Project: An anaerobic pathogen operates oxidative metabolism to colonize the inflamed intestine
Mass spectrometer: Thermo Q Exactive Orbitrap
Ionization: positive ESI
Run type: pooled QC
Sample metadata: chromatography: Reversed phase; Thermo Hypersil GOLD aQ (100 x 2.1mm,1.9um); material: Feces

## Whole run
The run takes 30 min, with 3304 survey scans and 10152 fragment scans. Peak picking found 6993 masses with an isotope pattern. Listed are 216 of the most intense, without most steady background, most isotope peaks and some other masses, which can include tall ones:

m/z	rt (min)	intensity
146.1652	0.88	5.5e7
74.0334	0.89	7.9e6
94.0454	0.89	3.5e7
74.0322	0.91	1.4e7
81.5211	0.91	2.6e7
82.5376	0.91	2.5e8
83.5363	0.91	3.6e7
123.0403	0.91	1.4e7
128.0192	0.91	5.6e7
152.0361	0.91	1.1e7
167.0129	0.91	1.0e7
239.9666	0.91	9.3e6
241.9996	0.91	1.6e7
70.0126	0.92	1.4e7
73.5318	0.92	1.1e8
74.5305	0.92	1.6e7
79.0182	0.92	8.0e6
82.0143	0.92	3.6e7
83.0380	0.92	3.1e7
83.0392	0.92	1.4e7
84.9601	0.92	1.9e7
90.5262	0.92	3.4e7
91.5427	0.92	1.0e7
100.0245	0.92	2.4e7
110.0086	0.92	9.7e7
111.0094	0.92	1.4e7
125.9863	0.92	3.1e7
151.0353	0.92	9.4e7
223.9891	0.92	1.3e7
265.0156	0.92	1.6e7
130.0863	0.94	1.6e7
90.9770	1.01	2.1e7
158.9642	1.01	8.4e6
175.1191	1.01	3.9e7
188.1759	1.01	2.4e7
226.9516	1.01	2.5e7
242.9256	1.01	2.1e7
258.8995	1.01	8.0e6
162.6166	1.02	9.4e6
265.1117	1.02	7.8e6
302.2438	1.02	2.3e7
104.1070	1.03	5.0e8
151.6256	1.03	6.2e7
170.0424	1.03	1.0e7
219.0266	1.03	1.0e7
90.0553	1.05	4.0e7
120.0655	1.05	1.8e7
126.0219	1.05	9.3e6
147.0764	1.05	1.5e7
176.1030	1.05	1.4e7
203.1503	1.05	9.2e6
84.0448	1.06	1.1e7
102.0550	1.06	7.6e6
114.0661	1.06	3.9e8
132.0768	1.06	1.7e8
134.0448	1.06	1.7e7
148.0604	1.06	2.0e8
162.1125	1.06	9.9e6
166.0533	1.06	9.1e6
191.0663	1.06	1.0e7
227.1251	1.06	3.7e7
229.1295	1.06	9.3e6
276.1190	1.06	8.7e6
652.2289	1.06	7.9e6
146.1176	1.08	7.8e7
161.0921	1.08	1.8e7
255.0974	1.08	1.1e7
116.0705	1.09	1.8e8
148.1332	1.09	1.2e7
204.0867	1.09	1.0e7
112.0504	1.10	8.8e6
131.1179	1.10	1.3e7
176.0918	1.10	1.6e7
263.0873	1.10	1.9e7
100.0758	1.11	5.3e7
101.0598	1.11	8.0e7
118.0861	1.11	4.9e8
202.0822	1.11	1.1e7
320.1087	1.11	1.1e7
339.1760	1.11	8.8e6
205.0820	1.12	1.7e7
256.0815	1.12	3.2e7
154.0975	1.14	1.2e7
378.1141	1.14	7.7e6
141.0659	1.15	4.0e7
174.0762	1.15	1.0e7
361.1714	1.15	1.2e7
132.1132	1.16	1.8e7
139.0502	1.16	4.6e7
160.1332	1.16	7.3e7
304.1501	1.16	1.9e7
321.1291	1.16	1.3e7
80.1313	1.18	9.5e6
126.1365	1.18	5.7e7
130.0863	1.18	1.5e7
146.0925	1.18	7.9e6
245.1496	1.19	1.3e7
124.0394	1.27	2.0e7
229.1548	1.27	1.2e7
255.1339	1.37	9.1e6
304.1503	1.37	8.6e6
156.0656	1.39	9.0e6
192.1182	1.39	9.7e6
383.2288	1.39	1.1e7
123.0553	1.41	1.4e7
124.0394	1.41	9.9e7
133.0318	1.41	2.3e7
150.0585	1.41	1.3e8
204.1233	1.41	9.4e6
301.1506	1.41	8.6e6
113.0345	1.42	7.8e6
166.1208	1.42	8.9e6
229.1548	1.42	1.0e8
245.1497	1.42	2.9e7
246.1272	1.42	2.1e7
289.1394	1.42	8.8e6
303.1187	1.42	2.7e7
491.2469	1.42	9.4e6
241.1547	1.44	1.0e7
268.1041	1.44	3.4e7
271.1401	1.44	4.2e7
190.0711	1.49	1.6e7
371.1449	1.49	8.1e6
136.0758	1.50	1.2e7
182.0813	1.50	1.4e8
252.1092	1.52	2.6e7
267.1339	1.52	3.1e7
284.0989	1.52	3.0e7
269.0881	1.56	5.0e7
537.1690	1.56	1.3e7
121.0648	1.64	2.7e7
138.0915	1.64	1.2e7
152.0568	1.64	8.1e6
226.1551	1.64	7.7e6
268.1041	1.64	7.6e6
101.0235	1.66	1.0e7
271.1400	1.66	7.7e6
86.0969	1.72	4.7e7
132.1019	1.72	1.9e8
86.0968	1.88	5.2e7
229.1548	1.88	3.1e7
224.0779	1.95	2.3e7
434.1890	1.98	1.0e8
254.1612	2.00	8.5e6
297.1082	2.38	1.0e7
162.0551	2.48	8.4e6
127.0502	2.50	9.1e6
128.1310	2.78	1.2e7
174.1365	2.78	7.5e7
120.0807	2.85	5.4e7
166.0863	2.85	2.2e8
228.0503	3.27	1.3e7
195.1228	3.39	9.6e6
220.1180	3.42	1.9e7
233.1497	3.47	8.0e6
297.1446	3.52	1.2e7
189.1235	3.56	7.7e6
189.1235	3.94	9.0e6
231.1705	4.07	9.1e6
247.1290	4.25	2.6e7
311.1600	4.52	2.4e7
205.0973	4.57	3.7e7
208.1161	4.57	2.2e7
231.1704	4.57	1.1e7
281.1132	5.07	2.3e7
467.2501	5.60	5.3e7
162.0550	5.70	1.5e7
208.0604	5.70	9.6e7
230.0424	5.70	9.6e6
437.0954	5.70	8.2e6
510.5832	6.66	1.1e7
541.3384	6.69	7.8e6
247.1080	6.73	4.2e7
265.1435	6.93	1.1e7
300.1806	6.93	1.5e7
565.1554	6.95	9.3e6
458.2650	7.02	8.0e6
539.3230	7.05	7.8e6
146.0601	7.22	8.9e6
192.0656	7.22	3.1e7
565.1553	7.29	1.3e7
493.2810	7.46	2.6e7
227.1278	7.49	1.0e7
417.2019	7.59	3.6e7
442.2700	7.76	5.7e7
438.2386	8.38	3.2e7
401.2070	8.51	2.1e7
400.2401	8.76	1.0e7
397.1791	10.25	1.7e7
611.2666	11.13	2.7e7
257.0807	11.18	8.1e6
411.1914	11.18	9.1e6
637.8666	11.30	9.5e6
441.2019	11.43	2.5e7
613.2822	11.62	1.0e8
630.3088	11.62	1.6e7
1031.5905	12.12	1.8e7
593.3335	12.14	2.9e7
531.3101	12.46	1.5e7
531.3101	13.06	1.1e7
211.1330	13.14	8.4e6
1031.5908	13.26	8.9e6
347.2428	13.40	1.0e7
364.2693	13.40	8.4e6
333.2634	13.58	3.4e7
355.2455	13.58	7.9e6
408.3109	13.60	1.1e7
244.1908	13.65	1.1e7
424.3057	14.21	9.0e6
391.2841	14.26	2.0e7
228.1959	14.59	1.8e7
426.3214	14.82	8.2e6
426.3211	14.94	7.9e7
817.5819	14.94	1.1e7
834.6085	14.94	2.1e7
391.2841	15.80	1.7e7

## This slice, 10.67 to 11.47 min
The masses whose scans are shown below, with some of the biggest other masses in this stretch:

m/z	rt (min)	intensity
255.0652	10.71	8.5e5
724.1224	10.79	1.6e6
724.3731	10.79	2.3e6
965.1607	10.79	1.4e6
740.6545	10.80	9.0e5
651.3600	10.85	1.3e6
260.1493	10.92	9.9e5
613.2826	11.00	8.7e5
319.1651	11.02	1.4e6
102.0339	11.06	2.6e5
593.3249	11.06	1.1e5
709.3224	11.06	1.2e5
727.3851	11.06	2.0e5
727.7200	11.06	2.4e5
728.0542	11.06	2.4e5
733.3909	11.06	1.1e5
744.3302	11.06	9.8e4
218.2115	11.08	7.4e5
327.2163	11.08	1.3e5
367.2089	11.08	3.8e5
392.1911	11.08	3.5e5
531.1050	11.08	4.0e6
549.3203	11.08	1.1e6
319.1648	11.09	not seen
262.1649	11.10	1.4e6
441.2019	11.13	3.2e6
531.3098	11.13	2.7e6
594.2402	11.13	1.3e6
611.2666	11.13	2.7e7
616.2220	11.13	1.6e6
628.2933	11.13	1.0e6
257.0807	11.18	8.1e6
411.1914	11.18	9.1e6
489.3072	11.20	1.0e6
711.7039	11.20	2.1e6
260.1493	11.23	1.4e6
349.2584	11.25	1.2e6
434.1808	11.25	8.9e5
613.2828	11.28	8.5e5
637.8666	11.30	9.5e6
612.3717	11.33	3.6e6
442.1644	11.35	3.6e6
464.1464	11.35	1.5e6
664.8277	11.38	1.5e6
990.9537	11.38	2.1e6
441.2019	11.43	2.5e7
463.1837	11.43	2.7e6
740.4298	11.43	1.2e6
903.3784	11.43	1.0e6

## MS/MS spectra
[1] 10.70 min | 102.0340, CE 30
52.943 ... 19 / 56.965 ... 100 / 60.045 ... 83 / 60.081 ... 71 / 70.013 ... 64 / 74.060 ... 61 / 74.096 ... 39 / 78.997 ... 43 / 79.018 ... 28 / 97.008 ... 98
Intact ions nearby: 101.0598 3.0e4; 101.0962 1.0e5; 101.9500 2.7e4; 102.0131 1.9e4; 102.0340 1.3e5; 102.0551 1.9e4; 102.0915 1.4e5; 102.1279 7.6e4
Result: Not annotated. The spectrum may be mixed.

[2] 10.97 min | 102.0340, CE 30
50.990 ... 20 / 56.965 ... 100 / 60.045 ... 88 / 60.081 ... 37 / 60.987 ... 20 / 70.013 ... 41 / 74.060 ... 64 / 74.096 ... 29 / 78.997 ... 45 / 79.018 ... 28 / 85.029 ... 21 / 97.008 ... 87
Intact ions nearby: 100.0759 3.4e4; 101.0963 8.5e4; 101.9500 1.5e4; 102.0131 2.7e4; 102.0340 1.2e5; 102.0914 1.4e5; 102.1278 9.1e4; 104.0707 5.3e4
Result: Unassigned. The spectrum may be mixed.

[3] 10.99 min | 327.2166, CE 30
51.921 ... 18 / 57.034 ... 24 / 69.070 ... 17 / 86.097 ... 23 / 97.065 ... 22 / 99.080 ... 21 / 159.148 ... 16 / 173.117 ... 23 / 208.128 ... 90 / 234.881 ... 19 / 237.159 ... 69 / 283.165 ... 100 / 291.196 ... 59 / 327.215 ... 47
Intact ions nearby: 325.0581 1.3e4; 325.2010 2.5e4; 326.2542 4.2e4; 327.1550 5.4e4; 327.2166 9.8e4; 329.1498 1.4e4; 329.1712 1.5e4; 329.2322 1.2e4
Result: Neutral losses: 2 H2O to 291.196. Low-mass fragments fit 99.080 C6H11O+, 97.065 C6H9O+, 86.097 C5H12N+, 69.070 C5H9+, 57.034 C3H5O+. Possible markers: 86.097 (leucine or isoleucine immonium).

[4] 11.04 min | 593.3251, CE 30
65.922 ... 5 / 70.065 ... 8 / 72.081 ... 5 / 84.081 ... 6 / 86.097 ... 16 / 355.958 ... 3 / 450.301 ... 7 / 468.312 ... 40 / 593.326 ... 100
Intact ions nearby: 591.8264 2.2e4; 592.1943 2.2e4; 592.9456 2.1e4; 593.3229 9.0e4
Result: Ranked ion formulas (unconfirmed): C31H49N2O7S+ 0.43. Low-mass fragments fit 86.097 C5H12N+, 84.081 C5H10N+, 72.081 C4H10N+, 70.065 C4H8N+. Possible markers: 86.097 (leucine or isoleucine immonium), 70.065 (proline immonium).

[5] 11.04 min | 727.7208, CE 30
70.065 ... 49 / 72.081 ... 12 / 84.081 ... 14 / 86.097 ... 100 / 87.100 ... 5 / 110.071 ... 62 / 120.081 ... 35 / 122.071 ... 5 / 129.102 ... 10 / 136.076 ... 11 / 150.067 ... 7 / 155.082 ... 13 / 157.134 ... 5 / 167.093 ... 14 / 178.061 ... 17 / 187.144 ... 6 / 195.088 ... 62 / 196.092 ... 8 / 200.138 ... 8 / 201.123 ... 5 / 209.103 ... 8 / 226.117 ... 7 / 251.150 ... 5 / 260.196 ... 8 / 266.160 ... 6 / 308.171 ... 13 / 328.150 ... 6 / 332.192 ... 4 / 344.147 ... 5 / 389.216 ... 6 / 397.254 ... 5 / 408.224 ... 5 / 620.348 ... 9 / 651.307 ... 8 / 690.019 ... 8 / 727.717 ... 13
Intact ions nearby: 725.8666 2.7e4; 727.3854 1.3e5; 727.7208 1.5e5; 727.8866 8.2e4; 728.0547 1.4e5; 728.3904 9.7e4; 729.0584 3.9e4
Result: Low-mass fragments fit 167.093 C7H11N4O+, 120.081 C8H10N+, 110.071 C5H8N3+, 86.097 C5H12N+, 70.065 C4H8N+. Possible markers: 120.081 (phenylalanine immonium), 110.071 (histidine immonium), 86.097 (leucine or isoleucine immonium). The spectrum may be mixed.

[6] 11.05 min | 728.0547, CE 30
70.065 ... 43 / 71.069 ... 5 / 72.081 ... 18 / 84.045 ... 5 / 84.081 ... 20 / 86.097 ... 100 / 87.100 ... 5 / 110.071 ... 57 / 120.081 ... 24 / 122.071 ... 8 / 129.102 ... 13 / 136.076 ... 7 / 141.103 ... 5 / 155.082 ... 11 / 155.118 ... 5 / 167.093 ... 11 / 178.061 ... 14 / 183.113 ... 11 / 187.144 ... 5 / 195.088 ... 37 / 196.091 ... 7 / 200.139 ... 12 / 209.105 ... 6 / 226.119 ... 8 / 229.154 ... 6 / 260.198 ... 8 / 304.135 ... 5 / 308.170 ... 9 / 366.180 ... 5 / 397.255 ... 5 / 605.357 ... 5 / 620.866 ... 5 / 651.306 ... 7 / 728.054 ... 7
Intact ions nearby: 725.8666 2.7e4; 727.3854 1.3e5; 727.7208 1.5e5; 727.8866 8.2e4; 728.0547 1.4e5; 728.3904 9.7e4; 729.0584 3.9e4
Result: Low-mass fragments fit 120.081 C8H10N+, 110.071 C5H8N3+, 86.097 C5H12N+, 84.081 C5H10N+, 70.065 C4H8N+. Possible markers: 120.081 (phenylalanine immonium), 110.071 (histidine immonium), 86.097 (leucine or isoleucine immonium). The spectrum may be mixed.

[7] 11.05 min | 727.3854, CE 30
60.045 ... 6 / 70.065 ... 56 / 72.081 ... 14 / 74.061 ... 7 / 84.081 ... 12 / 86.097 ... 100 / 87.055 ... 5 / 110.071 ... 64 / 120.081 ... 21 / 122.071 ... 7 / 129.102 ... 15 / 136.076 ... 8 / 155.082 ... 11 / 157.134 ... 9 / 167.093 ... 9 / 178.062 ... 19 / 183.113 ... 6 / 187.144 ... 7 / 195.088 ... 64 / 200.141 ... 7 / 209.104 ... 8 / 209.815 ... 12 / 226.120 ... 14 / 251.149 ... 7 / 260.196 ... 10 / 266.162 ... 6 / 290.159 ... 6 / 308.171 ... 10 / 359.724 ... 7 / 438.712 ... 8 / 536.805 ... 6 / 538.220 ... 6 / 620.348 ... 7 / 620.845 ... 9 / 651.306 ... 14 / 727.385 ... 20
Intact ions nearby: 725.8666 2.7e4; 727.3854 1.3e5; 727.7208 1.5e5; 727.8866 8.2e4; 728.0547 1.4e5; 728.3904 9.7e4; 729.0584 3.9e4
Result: Low-mass fragments fit 129.102 C6H13N2O+, 120.081 C8H10N+, 110.071 C5H8N3+, 86.097 C5H12N+, 70.065 C4H8N+. Possible markers: 120.081 (phenylalanine immonium), 110.071 (histidine immonium), 86.097 (leucine or isoleucine immonium). The spectrum may be mixed.

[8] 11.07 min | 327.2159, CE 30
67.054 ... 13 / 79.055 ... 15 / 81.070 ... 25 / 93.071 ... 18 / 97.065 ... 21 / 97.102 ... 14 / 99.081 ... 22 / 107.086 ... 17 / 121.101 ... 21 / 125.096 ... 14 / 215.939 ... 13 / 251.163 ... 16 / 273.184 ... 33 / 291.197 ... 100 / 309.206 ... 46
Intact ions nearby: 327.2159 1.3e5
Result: Ion formula C18H31O5+; adduct and structure open. Confidence 0.99.

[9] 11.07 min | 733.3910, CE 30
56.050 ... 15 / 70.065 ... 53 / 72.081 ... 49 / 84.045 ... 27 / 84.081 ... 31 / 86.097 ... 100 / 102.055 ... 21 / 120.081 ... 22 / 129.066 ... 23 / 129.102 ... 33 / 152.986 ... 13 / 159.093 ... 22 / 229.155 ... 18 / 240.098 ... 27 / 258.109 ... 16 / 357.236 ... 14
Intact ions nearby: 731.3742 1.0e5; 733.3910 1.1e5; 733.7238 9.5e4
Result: Low-mass fragments fit 129.102 C6H13N2O+, 86.097 C5H12N+, 84.045 C4H6NO+, 72.081 C4H10N+, 70.065 C4H8N+. Possible markers: 86.097 (leucine or isoleucine immonium), 84.045 (glutamate or glutamine fragment), 70.065 (proline immonium).

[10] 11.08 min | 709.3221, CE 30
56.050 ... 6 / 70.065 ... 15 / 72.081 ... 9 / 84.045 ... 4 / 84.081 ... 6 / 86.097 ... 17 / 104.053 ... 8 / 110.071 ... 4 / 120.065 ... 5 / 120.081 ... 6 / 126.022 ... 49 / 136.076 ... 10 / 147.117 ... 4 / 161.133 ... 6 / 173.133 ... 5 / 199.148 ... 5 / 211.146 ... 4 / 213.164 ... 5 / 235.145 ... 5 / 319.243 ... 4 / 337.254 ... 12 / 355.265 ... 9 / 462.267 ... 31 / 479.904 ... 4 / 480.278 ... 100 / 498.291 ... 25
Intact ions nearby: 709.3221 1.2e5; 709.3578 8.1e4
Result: Low-mass fragments fit 136.076 C8H10NO+, 86.097 C5H12N+, 84.081 C5H10N+, 72.081 C4H10N+, 70.065 C4H8N+. Possible markers: 86.097 (leucine or isoleucine immonium), 70.065 (proline immonium).

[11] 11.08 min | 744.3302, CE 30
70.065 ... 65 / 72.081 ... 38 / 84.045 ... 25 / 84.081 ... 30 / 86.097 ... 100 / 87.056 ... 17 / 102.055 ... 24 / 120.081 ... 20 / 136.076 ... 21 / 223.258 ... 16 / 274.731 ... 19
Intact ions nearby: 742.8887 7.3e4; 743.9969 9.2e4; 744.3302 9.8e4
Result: Ranked ion formulas (unconfirmed): C31H54NO19+ 0.43. Low-mass fragments fit 86.097 C5H12N+, 84.081 C5H10N+, 84.045 C4H6NO+, 72.081 C4H10N+, 70.065 C4H8N+. Possible markers: 86.097 (leucine or isoleucine immonium), 84.081 (lysine or pipecolate immonium), 84.045 (glutamate or glutamine fragment).

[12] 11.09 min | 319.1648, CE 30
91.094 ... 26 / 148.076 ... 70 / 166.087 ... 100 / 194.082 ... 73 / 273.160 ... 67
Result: C17H23N2O4+; most likely C17H22N2O4 as [M+H]+. No structure assigned. Confidence 0.94.

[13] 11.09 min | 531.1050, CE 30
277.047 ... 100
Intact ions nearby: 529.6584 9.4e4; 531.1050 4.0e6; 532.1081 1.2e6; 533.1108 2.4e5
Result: Best ion formula, uncertain: C30H20NaO8+. Confidence 0.73.

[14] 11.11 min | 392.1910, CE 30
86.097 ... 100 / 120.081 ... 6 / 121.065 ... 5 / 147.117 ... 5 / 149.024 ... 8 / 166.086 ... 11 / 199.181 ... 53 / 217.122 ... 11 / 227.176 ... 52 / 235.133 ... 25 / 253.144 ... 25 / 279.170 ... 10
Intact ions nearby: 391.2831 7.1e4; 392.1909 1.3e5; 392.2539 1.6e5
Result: Best ion formula, uncertain: C17H30NO9+. A better scan would help confirm this. Confidence 0.76. The spectrum may be mixed.

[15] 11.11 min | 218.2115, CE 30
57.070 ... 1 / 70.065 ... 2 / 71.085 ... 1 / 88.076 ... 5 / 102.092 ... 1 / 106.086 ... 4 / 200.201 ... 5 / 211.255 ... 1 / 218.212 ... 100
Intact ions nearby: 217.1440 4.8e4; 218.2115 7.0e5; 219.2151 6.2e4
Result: Tentatively 2-[2-hydroxyethyl(octyl)amino]ethanol, CCCCCCCCN(CCO)CCO (C12H27NO2, [M+H]+). Confidence 0.59. Class: Organonitrogen compounds.
Structure candidates, most likely first: 2-[2-hydroxyethyl(octyl)amino]ethanol, CCCCCCCCN(CCO)CCO as [M+H]+, p=59% | Dodecanoic acid, CCCCCCCCCCCC(=O)O as [M+NH4]+, p=7% | none of these, p=34%

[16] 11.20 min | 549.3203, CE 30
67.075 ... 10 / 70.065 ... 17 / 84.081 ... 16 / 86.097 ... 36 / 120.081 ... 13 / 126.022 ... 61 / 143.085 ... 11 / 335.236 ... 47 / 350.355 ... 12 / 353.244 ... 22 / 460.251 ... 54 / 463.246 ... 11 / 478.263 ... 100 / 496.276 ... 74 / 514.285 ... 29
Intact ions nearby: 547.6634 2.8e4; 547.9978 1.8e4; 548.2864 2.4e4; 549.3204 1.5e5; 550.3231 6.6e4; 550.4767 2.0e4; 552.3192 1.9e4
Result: C26H49N2O8S+; most likely C26H45NO8S as [M+NH4]+. No structure assigned. Confidence 0.95. Class: Steroids and steroid derivatives.
Structure candidates for C26H45NO8S [M+NH4]+, most likely first: CC(CCC(=O)NCCS(=O)(=O)O)C1CCC2(O)C3C(O)CC4CC(O)CC(O)C4(C)C3CCC12C, p=9% | CC(CCC(=O)NCCS(=O)(=O)O)C1CCC2C3C(O)CC4C(O)C(O)CCC4(C)C3CC(O)C12C, p=5% | CC(CCC(=O)NCCS(=O)(=O)O)C1CCC2C3C(O)C(O)C4CC(O)C(O)CC4(C)C3CCC12C (in silico), p=4% | none of these, p=82%

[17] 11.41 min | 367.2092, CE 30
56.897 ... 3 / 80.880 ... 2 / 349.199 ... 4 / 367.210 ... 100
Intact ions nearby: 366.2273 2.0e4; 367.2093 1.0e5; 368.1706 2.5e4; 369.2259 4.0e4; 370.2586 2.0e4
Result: Best ion formula, uncertain: C18H32NaO6+.

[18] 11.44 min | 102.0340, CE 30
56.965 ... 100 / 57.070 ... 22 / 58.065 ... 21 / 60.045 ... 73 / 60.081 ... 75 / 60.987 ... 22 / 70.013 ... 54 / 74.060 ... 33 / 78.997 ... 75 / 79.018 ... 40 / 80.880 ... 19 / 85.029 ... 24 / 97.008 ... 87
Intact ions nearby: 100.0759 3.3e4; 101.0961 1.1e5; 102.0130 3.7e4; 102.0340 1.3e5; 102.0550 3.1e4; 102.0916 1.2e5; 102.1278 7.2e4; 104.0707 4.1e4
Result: No confident match or formula. The spectrum may be mixed.

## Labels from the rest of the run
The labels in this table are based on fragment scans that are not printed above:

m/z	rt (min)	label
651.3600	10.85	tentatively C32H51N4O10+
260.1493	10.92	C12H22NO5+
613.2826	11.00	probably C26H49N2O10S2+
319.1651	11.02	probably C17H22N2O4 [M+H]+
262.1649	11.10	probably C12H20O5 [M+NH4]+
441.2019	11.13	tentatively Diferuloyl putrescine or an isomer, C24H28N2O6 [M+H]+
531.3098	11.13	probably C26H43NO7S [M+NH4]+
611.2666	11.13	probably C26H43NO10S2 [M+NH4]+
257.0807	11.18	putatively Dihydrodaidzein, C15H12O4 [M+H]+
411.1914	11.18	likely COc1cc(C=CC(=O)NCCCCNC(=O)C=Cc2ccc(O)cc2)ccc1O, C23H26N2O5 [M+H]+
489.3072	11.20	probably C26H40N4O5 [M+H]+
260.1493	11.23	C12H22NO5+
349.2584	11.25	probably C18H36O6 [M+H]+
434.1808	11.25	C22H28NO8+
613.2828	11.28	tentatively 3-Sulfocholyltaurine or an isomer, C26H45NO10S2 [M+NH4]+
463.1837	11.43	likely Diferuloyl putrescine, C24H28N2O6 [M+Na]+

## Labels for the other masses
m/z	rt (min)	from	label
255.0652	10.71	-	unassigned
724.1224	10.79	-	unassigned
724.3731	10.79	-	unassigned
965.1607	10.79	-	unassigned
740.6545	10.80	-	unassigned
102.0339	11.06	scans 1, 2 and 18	unassigned
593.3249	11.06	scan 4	unassigned
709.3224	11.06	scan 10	unassigned
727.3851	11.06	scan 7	unassigned
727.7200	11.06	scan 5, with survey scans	probably an isotope peak of 727.3851
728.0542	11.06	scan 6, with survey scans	probably an isotope peak of 727.3851
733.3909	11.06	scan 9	unassigned
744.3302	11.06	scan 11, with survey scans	probably an isotope peak of 743.9976
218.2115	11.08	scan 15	tentatively 2-[2-hydroxyethyl(octyl)amino]ethanol, C12H27NO2 [M+H]+, usually a lab contaminant
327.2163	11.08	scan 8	C18H31O5+
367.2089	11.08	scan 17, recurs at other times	tentatively C18H32NaO6+ (perhaps background, or a peak's tail)
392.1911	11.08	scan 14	tentatively C17H30NO9+ (the spectrum may be mixed)
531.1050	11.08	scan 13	tentatively C30H20NaO8+
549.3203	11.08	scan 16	probably C26H45NO8S [M+NH4]+
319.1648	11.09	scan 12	probably C17H22N2O4 [M+H]+ (not in the survey scan, so doubtful)
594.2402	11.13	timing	probably [M+H]+ of the molecule that gives 611.2666 (C26H43NO10S2)
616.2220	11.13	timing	probably [M+Na]+ of the molecule that gives 611.2666 (C26H43NO10S2)
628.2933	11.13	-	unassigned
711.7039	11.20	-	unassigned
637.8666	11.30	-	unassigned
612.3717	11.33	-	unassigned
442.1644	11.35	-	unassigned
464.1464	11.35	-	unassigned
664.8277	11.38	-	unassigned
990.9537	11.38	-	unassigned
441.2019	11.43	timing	probably [M+H]+ of the molecule that gives 463.1837 (likely Diferuloyl putrescine)
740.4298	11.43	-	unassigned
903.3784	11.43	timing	probably [2M+Na]+ of the molecule that gives 463.1837 (likely Diferuloyl putrescine)

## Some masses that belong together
- At 11.13 min, 3 masses probably come from one molecule, C26H43NO10S2: 611.2666 [M+NH4]+, 594.2402 [M+H]+ and 616.2220 [M+Na]+.
- At 11.43 min, 3 masses probably come from one molecule, likely Diferuloyl putrescine (C24H28N2O6): 463.1837 [M+Na]+, 441.2019 [M+H]+ and 903.3784 [2M+Na]+.